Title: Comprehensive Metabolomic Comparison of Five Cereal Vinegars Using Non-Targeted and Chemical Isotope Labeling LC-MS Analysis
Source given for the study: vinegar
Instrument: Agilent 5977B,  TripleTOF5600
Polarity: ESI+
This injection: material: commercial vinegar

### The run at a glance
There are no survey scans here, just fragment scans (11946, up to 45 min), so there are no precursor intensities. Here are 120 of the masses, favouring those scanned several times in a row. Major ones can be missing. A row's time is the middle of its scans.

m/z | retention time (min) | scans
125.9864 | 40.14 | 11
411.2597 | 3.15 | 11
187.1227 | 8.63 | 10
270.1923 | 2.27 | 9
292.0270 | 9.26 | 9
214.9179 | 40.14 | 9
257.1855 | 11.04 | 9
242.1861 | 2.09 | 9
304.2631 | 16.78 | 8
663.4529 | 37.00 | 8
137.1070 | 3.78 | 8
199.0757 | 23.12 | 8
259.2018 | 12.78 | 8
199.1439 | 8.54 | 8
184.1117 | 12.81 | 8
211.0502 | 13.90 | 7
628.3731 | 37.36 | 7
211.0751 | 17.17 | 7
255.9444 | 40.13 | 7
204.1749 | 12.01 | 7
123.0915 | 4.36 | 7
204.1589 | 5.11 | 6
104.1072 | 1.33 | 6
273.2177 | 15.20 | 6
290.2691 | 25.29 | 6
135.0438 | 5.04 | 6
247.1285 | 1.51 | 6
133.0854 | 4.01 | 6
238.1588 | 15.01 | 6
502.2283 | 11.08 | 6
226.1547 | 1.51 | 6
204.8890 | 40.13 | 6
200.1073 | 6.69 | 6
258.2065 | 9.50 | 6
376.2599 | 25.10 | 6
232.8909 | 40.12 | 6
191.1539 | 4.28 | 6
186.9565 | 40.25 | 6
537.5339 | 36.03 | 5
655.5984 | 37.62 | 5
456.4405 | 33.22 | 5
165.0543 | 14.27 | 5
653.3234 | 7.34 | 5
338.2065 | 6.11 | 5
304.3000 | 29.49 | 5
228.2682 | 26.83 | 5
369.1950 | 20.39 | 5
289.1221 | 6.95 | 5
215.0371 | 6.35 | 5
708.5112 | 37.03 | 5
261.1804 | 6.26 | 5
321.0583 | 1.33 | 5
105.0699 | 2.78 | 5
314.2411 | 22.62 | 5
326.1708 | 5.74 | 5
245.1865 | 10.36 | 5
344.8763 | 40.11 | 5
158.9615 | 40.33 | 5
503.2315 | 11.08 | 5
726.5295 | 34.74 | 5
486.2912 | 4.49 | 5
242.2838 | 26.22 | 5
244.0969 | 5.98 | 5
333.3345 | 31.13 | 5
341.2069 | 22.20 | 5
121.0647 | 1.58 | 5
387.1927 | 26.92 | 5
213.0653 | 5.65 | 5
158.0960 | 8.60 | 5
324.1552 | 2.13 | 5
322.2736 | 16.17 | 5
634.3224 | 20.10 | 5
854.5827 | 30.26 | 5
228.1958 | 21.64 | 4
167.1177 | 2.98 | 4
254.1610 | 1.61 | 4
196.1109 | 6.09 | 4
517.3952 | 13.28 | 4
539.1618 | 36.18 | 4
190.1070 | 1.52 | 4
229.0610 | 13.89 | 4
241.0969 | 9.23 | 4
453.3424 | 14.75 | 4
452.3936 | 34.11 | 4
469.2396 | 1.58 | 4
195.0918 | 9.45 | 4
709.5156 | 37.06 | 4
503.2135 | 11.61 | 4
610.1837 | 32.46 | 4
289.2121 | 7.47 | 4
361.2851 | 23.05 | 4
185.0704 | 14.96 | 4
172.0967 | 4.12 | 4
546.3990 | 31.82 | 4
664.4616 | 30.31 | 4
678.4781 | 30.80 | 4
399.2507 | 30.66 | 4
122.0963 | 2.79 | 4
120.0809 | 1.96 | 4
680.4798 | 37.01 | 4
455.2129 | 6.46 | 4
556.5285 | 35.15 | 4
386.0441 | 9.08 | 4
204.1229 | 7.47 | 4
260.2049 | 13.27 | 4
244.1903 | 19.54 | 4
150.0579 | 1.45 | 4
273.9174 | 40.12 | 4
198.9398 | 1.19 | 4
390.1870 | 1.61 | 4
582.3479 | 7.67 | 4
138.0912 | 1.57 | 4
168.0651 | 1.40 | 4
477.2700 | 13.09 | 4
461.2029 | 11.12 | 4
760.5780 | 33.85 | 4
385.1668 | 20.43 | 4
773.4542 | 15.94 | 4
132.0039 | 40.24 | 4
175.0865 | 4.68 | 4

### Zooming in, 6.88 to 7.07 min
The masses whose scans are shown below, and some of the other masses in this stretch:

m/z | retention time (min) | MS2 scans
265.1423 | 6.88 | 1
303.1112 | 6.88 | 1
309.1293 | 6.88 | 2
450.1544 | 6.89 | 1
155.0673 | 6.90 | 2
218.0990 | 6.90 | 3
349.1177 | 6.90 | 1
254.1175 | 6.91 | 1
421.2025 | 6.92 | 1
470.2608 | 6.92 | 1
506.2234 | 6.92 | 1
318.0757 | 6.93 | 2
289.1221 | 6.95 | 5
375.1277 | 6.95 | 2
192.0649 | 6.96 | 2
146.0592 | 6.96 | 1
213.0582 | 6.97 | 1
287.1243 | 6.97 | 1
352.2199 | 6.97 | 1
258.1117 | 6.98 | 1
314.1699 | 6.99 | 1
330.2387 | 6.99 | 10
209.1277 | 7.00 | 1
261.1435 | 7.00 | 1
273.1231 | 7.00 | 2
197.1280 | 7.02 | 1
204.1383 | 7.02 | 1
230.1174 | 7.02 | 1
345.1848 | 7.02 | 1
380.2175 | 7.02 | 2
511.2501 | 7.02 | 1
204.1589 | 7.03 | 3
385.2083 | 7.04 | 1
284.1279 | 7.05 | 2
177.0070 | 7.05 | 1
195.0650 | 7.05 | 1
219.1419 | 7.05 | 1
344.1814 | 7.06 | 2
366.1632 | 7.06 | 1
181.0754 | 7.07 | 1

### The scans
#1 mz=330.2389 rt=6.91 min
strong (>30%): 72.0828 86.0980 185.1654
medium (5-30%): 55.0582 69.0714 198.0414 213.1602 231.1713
Composition C16H32N3O4+; not identified further. A better scan would help confirm this. Some main peaks are unassigned, so the spectrum may be mixed.

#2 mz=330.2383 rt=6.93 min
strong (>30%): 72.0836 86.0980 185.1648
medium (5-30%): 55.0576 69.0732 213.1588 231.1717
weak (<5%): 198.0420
Composition C16H32N3O4+; not identified further. A better scan would help confirm this. Some main peaks are unassigned, so the spectrum may be mixed.

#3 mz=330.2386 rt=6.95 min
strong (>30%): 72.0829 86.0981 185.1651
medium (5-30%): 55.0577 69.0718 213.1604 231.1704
Composition C16H32N3O4+; not identified further. A better scan would help confirm this. Some main peaks are unassigned, so the spectrum may be mixed.

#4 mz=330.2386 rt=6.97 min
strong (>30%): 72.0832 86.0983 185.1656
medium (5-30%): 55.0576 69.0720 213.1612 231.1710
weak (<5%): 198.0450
Composition C16H32N3O4+; not identified further. A better scan would help confirm this. Some main peaks are unassigned, so the spectrum may be mixed.

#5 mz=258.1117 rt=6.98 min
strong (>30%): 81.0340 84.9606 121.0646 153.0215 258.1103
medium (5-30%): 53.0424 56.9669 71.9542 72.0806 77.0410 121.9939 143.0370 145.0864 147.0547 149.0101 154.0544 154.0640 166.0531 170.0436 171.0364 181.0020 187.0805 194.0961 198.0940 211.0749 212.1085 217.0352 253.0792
Precursor loses CH2O2 + H2O to 194.0961. Fragments with one fitting formula: 72.0806 C4H10N+.

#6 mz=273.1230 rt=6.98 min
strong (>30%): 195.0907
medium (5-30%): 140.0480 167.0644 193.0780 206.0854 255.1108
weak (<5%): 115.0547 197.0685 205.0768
Tentative composition C15H17N2O3+. The call may need more than this one scan.
Annotated peaks:
115.0547: C9H7+
195.0907: C10H13NO3+•

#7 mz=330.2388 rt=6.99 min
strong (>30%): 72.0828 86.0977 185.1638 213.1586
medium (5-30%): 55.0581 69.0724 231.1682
Composition C16H32N3O4+; not identified further. A better scan would help confirm this.

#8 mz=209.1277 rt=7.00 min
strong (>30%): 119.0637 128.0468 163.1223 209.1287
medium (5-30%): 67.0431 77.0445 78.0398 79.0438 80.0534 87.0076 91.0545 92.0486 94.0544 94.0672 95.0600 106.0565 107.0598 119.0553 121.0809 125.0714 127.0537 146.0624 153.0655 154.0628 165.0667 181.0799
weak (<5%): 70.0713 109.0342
Tentative composition C11H17N2O2+. The call may need more than this one scan.

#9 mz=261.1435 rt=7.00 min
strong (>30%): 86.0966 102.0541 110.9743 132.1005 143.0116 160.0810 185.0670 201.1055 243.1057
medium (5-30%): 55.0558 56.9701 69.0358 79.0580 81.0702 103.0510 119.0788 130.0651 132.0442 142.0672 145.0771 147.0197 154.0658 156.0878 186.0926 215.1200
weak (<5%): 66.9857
Precursor loses C5H7NO3 to 132.1005. Fragments with one fitting formula: 130.0651 C9H8N+, 102.0541 C4H8NO2+, 86.0966 C5H12N+, 81.0702 C6H9+.

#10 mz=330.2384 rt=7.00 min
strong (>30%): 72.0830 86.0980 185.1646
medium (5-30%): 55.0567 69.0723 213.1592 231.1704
Composition C16H32N3O4+; not identified further. A better scan would help confirm this. Some main peaks are unassigned, so the spectrum may be mixed.

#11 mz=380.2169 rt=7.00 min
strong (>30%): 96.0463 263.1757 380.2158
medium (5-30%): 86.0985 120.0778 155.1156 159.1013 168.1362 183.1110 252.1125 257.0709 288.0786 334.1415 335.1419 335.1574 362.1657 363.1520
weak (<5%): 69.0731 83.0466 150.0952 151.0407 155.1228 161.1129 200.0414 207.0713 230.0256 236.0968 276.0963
Tentative composition C19H30N3O5+. A better scan would help confirm this.

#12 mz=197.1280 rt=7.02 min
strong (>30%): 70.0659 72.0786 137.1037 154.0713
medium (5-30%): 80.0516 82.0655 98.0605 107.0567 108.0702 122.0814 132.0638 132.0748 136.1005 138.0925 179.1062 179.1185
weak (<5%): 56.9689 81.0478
Precursor loses H2O to 179.1185. Fragments with one fitting formula: 138.0925 C8H12NO+, 122.0814 C4H12NO3+, 82.0655 C5H8N+, 70.0659 C4H8N+.

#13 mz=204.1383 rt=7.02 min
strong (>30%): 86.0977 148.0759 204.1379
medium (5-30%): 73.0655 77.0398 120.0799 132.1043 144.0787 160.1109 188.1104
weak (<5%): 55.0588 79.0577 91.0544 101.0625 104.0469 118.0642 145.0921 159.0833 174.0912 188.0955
Composition C13H18NO+; not identified further.
Annotated peaks:
73.0655: C4H9O+
77.0398: C6H5+
86.0977: C5H12N+
91.0544: C7H7+
118.0642: C8H8N+ loss of C5H10O
120.0799: C8H10N+ loss of C5H8O
148.0759: C9H10NO+ loss of C4H8
174.0912: C11H12NO+ loss of C2H6
204.1379: precursor

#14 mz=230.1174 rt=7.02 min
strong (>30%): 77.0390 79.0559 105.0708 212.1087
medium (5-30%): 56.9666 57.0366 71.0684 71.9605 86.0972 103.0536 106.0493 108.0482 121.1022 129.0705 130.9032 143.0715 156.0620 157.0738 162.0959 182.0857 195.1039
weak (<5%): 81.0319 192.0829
Precursor loses H2O to 212.1087. Fragments with one fitting formula: 129.0705 C10H9+, 121.1022 C9H13+, 105.0708 C8H9+, 86.0972 C5H12N+, 77.0390 C6H5+.

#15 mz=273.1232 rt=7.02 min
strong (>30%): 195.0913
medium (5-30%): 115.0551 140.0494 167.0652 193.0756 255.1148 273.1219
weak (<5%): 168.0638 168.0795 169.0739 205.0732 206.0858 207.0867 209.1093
[M+H]+ of C15H16N2O3; a weak lead is 4-(9H-Pyrido[3,4-b]indol-1-yl)-1,2,4-butanetriol, OCC(O)CC(O)c1nccc2c1[nH]c1ccccc12 or something close to it. Likely class: Harmala alkaloids.
Annotated peaks:
115.0551: C9H7+
140.0494: C10H6N+
193.0756: C13H9N2+
195.0913: C13H11N2+ loss of C2H6O3
255.1148: C15H15N2O2+ loss of H2O
273.1219: precursor
Possible structures for C15H16N2O3 [M+H]+ (probability):
0.24 4-(9H-Pyrido[3,4-b]indol-1-yl)-1,2,4-butanetriol, OCC(O)CC(O)c1nccc2c1[nH]c1ccccc12
0.04 OCC(O)C(O)Cc1nccc2c1[nH]c1ccccc12 (in silico)
0.72 something else

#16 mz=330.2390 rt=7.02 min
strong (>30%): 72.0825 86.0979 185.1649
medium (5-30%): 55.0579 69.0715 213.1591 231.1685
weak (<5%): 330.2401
Composition C16H32N3O4+; not identified further. A better scan would help confirm this.

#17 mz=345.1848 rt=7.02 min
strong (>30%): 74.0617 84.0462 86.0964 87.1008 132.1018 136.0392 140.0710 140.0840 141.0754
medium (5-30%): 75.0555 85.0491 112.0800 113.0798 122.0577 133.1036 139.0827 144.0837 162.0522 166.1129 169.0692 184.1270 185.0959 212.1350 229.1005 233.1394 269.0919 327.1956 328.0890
Composition C15H26N3O6+; not identified further. What was isolated is the M+1 isotope of that ion.

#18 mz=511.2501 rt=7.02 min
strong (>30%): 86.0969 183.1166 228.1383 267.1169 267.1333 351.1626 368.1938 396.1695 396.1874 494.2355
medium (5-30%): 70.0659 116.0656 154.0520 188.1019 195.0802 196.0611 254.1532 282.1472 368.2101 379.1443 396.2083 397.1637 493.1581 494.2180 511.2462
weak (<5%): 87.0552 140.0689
Fragments with one fitting formula: 86.0969 C5H12N+, 70.0659 C4H8N+.

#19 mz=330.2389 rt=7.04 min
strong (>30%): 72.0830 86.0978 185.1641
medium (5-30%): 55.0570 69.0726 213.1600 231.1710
Composition C16H32N3O4+; not identified further. A better scan would help confirm this.

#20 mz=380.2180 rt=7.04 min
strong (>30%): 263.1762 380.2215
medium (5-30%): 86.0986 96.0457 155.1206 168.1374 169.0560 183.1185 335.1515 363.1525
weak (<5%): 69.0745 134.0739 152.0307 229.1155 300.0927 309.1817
Tentative composition C19H30N3O5+. A better scan would help confirm this.

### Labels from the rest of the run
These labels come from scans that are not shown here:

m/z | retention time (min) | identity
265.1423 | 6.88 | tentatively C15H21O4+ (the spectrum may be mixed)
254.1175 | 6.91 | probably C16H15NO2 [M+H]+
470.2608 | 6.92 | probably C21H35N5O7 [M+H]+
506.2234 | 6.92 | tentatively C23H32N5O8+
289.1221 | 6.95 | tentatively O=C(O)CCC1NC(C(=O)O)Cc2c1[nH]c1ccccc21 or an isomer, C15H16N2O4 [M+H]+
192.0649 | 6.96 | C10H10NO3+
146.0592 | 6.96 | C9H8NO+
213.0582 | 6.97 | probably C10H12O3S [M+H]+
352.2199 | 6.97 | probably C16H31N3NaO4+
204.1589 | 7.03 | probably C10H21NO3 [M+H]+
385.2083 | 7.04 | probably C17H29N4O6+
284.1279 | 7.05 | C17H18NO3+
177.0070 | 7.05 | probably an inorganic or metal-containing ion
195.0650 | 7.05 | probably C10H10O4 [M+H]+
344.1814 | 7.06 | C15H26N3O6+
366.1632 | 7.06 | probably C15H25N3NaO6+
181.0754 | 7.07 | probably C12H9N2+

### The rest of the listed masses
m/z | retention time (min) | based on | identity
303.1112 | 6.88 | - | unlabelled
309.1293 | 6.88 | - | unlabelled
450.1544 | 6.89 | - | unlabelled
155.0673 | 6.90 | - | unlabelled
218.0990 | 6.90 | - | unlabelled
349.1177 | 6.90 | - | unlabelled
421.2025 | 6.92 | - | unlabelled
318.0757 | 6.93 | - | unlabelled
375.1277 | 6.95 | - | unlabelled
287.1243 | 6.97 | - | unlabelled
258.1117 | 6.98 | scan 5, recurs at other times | unlabelled (perhaps background, or a peak's tail)
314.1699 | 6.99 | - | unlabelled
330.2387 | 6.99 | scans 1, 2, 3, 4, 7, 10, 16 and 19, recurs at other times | probably C16H32N3O4+ (the spectrum may be mixed) (perhaps background, or a peak's tail)
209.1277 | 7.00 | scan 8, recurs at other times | tentatively C11H17N2O2+ (perhaps background, or a peak's tail)
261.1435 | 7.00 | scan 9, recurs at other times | unlabelled (perhaps background, or a peak's tail)
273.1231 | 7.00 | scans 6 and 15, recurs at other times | tentatively 4-(9H-Pyrido[3,4-b]indol-1-yl)-1,2,4-butanetriol or an isomer, C15H16N2O3 [M+H]+ (perhaps background, or a peak's tail)
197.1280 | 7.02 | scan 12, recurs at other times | unlabelled (perhaps background, or a peak's tail)
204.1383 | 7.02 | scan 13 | C13H18NO+
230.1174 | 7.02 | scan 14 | unlabelled
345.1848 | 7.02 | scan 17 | perhaps an isotope peak of C15H26N3O6+
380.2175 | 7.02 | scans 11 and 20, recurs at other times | tentatively C19H30N3O5+ (perhaps background, or a peak's tail)
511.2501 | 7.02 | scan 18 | unlabelled
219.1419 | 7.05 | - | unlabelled